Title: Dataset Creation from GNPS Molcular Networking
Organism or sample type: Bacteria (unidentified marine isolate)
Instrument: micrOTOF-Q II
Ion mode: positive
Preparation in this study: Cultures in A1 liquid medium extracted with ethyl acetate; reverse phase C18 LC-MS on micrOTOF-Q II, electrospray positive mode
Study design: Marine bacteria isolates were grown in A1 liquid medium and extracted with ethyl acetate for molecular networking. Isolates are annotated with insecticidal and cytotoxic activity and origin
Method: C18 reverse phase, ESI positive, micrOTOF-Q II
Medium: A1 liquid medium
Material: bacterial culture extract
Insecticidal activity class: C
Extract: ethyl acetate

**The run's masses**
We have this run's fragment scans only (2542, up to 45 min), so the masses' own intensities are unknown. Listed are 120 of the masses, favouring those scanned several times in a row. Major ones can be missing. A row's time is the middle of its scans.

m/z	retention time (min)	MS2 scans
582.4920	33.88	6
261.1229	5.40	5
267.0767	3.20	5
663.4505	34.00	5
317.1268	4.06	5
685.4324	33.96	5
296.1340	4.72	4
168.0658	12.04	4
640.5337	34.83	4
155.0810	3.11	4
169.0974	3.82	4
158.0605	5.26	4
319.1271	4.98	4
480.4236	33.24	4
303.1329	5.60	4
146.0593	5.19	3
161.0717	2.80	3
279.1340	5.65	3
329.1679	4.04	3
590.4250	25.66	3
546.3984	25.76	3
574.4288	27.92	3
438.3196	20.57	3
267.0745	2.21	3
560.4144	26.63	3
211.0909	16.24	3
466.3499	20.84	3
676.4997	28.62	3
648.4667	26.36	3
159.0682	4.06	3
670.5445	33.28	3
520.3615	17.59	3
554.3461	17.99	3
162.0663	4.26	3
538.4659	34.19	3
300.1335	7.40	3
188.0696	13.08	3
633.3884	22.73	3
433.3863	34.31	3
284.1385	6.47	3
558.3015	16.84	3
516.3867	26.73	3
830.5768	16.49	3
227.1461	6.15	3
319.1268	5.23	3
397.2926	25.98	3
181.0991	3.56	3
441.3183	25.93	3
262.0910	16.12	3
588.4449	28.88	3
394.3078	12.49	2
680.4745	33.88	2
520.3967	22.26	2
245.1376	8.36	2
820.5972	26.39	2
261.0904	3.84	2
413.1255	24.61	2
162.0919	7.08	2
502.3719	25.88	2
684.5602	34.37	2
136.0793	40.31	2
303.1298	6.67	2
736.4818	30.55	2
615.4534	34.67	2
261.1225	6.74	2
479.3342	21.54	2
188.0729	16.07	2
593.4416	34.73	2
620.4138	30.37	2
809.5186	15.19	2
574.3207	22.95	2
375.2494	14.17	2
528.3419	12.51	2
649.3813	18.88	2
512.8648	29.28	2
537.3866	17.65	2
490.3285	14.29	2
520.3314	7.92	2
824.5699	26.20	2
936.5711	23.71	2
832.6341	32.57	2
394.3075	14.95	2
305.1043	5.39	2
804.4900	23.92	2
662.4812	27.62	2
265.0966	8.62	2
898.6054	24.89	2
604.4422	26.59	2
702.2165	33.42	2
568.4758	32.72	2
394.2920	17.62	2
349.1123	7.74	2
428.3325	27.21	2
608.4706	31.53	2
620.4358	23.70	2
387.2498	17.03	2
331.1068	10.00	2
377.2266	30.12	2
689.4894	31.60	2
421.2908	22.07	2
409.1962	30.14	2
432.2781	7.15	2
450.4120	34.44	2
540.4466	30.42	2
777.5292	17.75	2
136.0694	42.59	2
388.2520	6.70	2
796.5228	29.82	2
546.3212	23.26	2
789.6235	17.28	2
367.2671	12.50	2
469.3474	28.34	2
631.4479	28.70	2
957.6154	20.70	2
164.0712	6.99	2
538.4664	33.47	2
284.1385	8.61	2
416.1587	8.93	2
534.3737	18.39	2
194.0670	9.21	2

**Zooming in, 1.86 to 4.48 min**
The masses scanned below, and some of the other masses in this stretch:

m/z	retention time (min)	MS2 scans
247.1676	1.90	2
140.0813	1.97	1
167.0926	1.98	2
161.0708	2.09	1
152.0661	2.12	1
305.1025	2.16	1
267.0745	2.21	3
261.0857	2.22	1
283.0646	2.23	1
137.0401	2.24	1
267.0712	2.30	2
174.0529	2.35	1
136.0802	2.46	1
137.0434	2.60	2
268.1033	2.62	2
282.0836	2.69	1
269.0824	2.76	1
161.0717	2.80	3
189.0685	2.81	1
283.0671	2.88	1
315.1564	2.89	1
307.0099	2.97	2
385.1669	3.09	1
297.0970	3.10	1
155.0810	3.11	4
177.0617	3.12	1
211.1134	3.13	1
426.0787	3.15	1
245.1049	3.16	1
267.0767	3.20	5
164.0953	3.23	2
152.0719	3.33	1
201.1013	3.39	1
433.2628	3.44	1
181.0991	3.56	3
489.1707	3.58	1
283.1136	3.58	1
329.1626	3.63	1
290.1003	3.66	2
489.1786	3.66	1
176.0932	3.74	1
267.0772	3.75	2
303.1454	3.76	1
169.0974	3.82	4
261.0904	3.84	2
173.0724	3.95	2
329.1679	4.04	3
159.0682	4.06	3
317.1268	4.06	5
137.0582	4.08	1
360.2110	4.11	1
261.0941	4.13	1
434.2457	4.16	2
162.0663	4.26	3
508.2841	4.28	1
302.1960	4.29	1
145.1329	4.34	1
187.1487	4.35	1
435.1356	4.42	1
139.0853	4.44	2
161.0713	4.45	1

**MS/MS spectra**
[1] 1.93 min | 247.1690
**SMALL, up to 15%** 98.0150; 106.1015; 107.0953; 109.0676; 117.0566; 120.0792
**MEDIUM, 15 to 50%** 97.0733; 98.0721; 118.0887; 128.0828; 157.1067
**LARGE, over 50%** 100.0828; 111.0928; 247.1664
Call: Fragments with one fitting formula: 111.0928 C6H11N2+. Formula: undetermined. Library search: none.

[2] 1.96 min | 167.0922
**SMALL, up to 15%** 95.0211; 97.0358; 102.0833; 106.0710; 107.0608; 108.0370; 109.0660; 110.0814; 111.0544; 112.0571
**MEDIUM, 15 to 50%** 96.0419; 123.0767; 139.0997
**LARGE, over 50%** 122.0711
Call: Losses from the precursor: CH3NO to 122.0711. Candidate ion formulas, none certain: C7H11N4O+, score 0.17. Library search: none.

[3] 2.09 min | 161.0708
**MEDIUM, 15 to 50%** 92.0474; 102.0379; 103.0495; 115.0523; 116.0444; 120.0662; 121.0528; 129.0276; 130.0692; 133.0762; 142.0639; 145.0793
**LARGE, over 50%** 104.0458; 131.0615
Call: Likely formula C9H8N2O ([M+H]+, ion C9H9N2O+). Much of the strong signal is not assigned to this ion.

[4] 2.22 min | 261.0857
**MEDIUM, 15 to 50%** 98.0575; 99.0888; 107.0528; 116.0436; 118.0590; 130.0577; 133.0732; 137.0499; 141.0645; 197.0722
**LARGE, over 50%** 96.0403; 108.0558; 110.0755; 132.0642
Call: Fragments with one fitting formula: 132.0642 C5H10NO3+. Formula: undetermined. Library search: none.

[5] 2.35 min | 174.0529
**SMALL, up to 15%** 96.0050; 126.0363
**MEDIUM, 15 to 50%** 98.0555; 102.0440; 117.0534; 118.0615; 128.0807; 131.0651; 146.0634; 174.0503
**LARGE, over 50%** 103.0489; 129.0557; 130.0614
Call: Losses from the precursor: CO2 to 130.0614, C6H6 to 96.0050. Fragments with one fitting formula: 117.0534 C5H9O3+. Formula: undetermined. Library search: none.

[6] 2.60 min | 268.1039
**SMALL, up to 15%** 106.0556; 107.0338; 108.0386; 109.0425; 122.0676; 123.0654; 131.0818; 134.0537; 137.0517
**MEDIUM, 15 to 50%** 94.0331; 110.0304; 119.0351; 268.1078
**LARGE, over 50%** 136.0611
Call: [M+H]+ of C10H13N5O4; probably Adenosine, Nc1ncnc2c1ncn2C1OC(CO)C(O)C1O or a near isomer. Estimated probability 0.80.
Annotated peaks:
131.0818 C5H11N2O2+
134.0537 C3H8N3O3+
136.0611 C5H6N5+
Ranked candidates for C10H13N5O4 [M+H]+:
Adenosine, Nc1ncnc2c1ncn2C1OC(CO)C(O)C1O: 44%
5-[(6-aminopurin-9-yl)methyl]oxolane-2,3,4-triol, Nc1ncnc2c1ncn2CC1OC(O)C(O)C1O: 4%
other: 52%

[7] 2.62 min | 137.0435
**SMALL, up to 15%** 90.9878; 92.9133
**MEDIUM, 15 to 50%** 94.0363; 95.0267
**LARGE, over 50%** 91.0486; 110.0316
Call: Losses from the precursor: HCN to 110.0316, HNCO to 94.0363. Formula: undetermined. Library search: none.

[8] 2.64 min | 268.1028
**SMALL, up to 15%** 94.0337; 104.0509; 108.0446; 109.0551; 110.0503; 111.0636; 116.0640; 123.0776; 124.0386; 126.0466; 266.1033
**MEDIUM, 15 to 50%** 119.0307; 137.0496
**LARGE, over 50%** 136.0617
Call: Tentatively Adenosine, Nc1ncnc2c1ncn2C1OC(CO)C(O)C1O or a related isomer (C10H13N5O4, [M+H]+). Estimated probability 0.55. Class: Purine nucleosides.
Annotated peaks:
104.0509 C7H6N+
108.0446 C6H6NO+
124.0386 C6H6NO2+
136.0617 C5H6N5+
Ranked candidates for C10H13N5O4 [M+H]+:
Adenosine, Nc1ncnc2c1ncn2C1OC(CO)C(O)C1O: 25%
2-(hydroxymethyl)-5-(2-imino-1H-purin-9-yl)oxolane-3,4-diol, N=c1nc2c(c[nH]1)ncn2C1OC(CO)C(O)C1O: 6%
2-(6-aminopurin-9-yl)-5-(hydroxymethyl)oxolane-2,4-diol, Nc1ncnc2c1ncn2C1(O)CC(O)C(CO)O1: 4%
2-(6-aminopurin-9-yl)-5-methoxyoxolane-3,4-diol, COC1OC(n2cnc3c(N)ncnc32)C(O)C1O: 3%
other: 62%

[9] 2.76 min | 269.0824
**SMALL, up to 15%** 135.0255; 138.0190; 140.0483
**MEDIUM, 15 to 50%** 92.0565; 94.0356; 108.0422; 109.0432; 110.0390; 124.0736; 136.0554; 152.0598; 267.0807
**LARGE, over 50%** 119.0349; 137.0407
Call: Losses from the precursor: C5H8O4 to 137.0407. Formula: undetermined. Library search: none.

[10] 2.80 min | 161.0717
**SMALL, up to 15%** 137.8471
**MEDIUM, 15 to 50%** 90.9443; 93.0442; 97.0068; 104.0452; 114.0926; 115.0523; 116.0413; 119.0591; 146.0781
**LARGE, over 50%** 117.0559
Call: Losses from the precursor: C2H2O to 119.0591. Formula: undetermined. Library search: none.

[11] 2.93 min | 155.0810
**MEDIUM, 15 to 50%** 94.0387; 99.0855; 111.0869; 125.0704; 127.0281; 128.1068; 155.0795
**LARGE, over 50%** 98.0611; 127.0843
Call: Tentatively Cyclo-prolylglycine, O=C1NCC(=O)N2CCCC12 or a related isomer (C7H10N2O2, [M+H]+). Estimated probability 0.52.
Annotated peaks:
98.0611 C5H8NO+ loss of C2H3NO
125.0704 C6H9N2O+ loss of CH2O
127.0843 C6H11N2O+ loss of CO
155.0795 C7H11N2O2+ (precursor)

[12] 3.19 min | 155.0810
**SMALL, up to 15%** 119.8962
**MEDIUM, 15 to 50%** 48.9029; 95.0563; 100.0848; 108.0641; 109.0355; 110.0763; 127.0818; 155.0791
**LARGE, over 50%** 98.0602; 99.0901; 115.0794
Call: Fragments with one fitting formula: 99.0901 C5H11N2+. Formula: undetermined. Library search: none.

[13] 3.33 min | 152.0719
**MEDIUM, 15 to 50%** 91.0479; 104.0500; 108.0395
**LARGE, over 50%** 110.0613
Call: Tentative composition C8H10NO2+. Estimated probability 0.64.
Annotated peaks:
104.0500 C7H6N+ loss of CH4O2
110.0613 C6H8NO+ loss of C2H2O
Ranked candidates for C8H9NO2 [M+H]+:
Acetaminophen, CC(=O)Nc1ccc(O)cc1: 34%
other: 66%

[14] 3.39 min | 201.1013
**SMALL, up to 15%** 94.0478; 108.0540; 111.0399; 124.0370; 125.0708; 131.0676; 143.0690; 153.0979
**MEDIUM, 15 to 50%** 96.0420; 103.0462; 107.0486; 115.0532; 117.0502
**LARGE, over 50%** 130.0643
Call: Tentative composition C12H13N2O+. This ion alone may not settle the call. Estimated probability 0.64.
Annotated peaks:
96.0420 C5H6NO+
107.0486 C7H7O+ loss of C5H6N2
115.0532 C9H7+ loss of C3H6N2O
125.0708 C6H9N2O+ loss of C6H4
130.0643 C9H8N+ loss of C3H5NO

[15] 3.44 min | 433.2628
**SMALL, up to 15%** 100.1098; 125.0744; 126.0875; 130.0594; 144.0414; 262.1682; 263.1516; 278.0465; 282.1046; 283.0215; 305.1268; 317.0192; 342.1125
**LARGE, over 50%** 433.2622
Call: Fragments with one fitting formula: 100.1098 C6H14N+. Formula: undetermined. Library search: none.

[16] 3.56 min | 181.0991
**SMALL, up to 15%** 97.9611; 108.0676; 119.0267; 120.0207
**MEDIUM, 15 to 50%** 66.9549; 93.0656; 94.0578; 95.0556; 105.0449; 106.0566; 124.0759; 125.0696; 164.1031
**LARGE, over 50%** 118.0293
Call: Candidate ion formulas, none certain: C9H13N2O2+, score 0.14. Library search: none.

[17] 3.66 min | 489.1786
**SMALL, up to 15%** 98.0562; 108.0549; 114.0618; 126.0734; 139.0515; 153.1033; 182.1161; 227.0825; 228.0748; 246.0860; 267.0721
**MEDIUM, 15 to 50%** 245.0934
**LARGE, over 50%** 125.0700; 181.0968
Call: Tentative composition C20H33N4O6S2+. Estimated probability 0.81.
Annotated peaks:
125.0700 C6H9N2O+
153.1033 C8H13N2O+
181.0968 C9H13N2O2+

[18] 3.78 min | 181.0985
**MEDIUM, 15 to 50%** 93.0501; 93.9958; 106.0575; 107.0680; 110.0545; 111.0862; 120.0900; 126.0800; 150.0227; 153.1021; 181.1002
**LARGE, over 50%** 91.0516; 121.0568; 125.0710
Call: The ion at 91.0516 would be the monomer if this is a proton-bound dimer. Losses from the precursor: CO to 153.1021. Formula: undetermined. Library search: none.

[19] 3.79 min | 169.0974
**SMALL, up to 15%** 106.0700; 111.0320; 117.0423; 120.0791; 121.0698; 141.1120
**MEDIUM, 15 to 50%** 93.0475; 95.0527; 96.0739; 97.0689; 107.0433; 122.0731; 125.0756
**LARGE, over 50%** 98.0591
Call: Tentative composition C8H13N2O2+. This ion alone may not settle the call. Much of the strong signal is not assigned to this ion.

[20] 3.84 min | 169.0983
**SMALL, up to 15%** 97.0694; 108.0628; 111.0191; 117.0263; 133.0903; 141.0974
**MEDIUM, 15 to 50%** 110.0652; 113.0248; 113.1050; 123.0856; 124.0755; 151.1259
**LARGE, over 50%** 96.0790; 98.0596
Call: Tentative composition C8H13N2O2+. This ion alone may not settle the call. Estimated probability 0.52.
Annotated peaks:
96.0790 C6H10N+ loss of C2H3NO2
98.0596 C5H8NO+ loss of C3H5NO
111.0191 C4H3N2O2+ loss of C4H10
113.1050 C6H13N2+ loss of C2O2
124.0755 C7H10NO+ loss of CH3NO

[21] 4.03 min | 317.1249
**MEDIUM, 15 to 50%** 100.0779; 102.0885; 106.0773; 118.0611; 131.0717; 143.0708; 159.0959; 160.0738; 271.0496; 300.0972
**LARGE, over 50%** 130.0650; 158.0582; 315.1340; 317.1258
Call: Losses from the precursor: NH3 to 300.0972. Formula: undetermined. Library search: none.

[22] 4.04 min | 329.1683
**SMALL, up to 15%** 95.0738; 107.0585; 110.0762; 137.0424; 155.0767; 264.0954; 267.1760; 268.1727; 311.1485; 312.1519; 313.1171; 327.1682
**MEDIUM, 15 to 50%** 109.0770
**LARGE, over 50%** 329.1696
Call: Fragments with one fitting formula: 109.0770 C6H9N2+. Formula: undetermined. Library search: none.

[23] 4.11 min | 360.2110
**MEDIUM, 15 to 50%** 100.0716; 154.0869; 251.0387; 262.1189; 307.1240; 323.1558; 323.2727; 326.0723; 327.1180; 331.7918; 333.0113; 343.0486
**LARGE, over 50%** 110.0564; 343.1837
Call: Losses from the precursor: NH3 to 343.1837. Candidate ion formulas, none certain: C16H30N3O6+, score 0.37. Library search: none.

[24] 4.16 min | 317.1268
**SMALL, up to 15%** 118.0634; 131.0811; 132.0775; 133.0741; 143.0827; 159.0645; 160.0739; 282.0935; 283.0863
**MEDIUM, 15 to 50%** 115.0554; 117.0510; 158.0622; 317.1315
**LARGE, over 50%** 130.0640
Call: Tentative composition C20H17N2O2+. Estimated probability 0.61.
Annotated peaks:
115.0554 C9H7+
118.0634 C8H8N+
130.0640 C9H8N+
133.0741 C8H9N2+
160.0739 C10H10NO+
283.0863 C19H11N2O+

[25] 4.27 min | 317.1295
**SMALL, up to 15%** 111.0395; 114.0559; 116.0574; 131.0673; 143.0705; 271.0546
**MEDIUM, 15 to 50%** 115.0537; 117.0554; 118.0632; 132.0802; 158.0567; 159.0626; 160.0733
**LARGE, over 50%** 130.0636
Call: Tentative composition C20H17N2O2+. Estimated probability 0.61.
Annotated peaks:
114.0559 C5H8NO2+
115.0537 C9H7+
118.0632 C8H8N+
130.0636 C9H8N+
132.0802 C9H10N+
160.0733 C10H10NO+

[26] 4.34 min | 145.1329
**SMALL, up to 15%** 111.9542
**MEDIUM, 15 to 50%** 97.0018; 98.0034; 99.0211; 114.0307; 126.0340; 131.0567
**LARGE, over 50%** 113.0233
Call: Tentative composition C7H17N2O+. Much of the strong signal is not assigned to this ion.

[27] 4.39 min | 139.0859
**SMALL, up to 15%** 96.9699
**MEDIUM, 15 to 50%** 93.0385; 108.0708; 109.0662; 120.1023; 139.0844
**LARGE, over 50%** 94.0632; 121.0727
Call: Losses from the precursor: CH3NO to 94.0632. Formula: undetermined. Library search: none.

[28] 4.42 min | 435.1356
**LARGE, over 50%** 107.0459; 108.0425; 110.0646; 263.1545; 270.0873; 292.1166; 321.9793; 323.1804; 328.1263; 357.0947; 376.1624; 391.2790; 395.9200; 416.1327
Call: Formula: undetermined. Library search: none.

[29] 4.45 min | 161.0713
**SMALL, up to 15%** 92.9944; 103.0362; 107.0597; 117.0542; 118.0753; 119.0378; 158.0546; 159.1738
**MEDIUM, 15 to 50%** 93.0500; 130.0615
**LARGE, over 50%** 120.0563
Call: Candidate ion formulas, none certain: C9H9N2O+, score 0.70. Top candidate: [M+H]+ of C9H8N2O. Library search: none.

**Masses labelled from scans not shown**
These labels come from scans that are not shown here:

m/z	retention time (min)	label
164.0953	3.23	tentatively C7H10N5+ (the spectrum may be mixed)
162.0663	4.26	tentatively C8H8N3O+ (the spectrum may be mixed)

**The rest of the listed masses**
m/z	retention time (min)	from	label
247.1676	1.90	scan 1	no label
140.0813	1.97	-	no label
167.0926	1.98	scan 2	no label
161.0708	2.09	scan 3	probably C9H8N2O [M+H]+ (the spectrum may be mixed)
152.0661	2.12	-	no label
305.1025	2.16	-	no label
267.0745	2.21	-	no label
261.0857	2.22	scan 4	no label
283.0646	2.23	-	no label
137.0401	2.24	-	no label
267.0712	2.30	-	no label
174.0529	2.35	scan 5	no label
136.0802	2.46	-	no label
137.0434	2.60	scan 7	no label
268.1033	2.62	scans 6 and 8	likely Adenosine or an isomer, C10H13N5O4 [M+H]+
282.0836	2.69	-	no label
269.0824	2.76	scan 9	no label
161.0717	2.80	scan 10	no label
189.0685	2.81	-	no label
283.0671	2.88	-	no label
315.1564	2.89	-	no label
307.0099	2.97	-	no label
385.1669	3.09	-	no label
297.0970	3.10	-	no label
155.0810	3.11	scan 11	tentatively Cyclo-prolylglycine or an isomer, C7H10N2O2 [M+H]+
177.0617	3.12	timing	probably [M+Na]+ of the molecule that gives 155.0810 (tentatively Cyclo-prolylglycine or an isomer)
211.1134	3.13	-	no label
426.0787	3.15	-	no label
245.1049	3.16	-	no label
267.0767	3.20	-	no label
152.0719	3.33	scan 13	tentatively C8H10NO2+
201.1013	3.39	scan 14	tentatively C12H13N2O+
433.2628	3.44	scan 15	no label
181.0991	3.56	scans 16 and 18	no label
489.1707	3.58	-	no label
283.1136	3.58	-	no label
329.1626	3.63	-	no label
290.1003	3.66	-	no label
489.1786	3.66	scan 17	tentatively C20H33N4O6S2+
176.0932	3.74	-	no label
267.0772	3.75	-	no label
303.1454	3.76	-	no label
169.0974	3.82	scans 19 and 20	tentatively C8H13N2O2+ (the spectrum may be mixed)
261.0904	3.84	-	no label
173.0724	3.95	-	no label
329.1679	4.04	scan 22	no label
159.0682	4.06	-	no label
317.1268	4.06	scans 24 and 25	tentatively C20H17N2O2+
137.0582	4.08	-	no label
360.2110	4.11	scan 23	no label
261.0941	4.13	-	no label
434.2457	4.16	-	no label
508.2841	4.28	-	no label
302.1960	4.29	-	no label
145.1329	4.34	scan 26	tentatively C7H17N2O+ (the spectrum may be mixed)
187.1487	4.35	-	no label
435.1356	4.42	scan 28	no label
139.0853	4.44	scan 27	no label
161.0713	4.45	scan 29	no label

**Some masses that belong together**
- At 3.11 min, 2 masses probably come from one molecule, tentatively Cyclo-prolylglycine or an isomer (C7H10N2O2): 155.0810 [M+H]+ and 177.0617 [M+Na]+.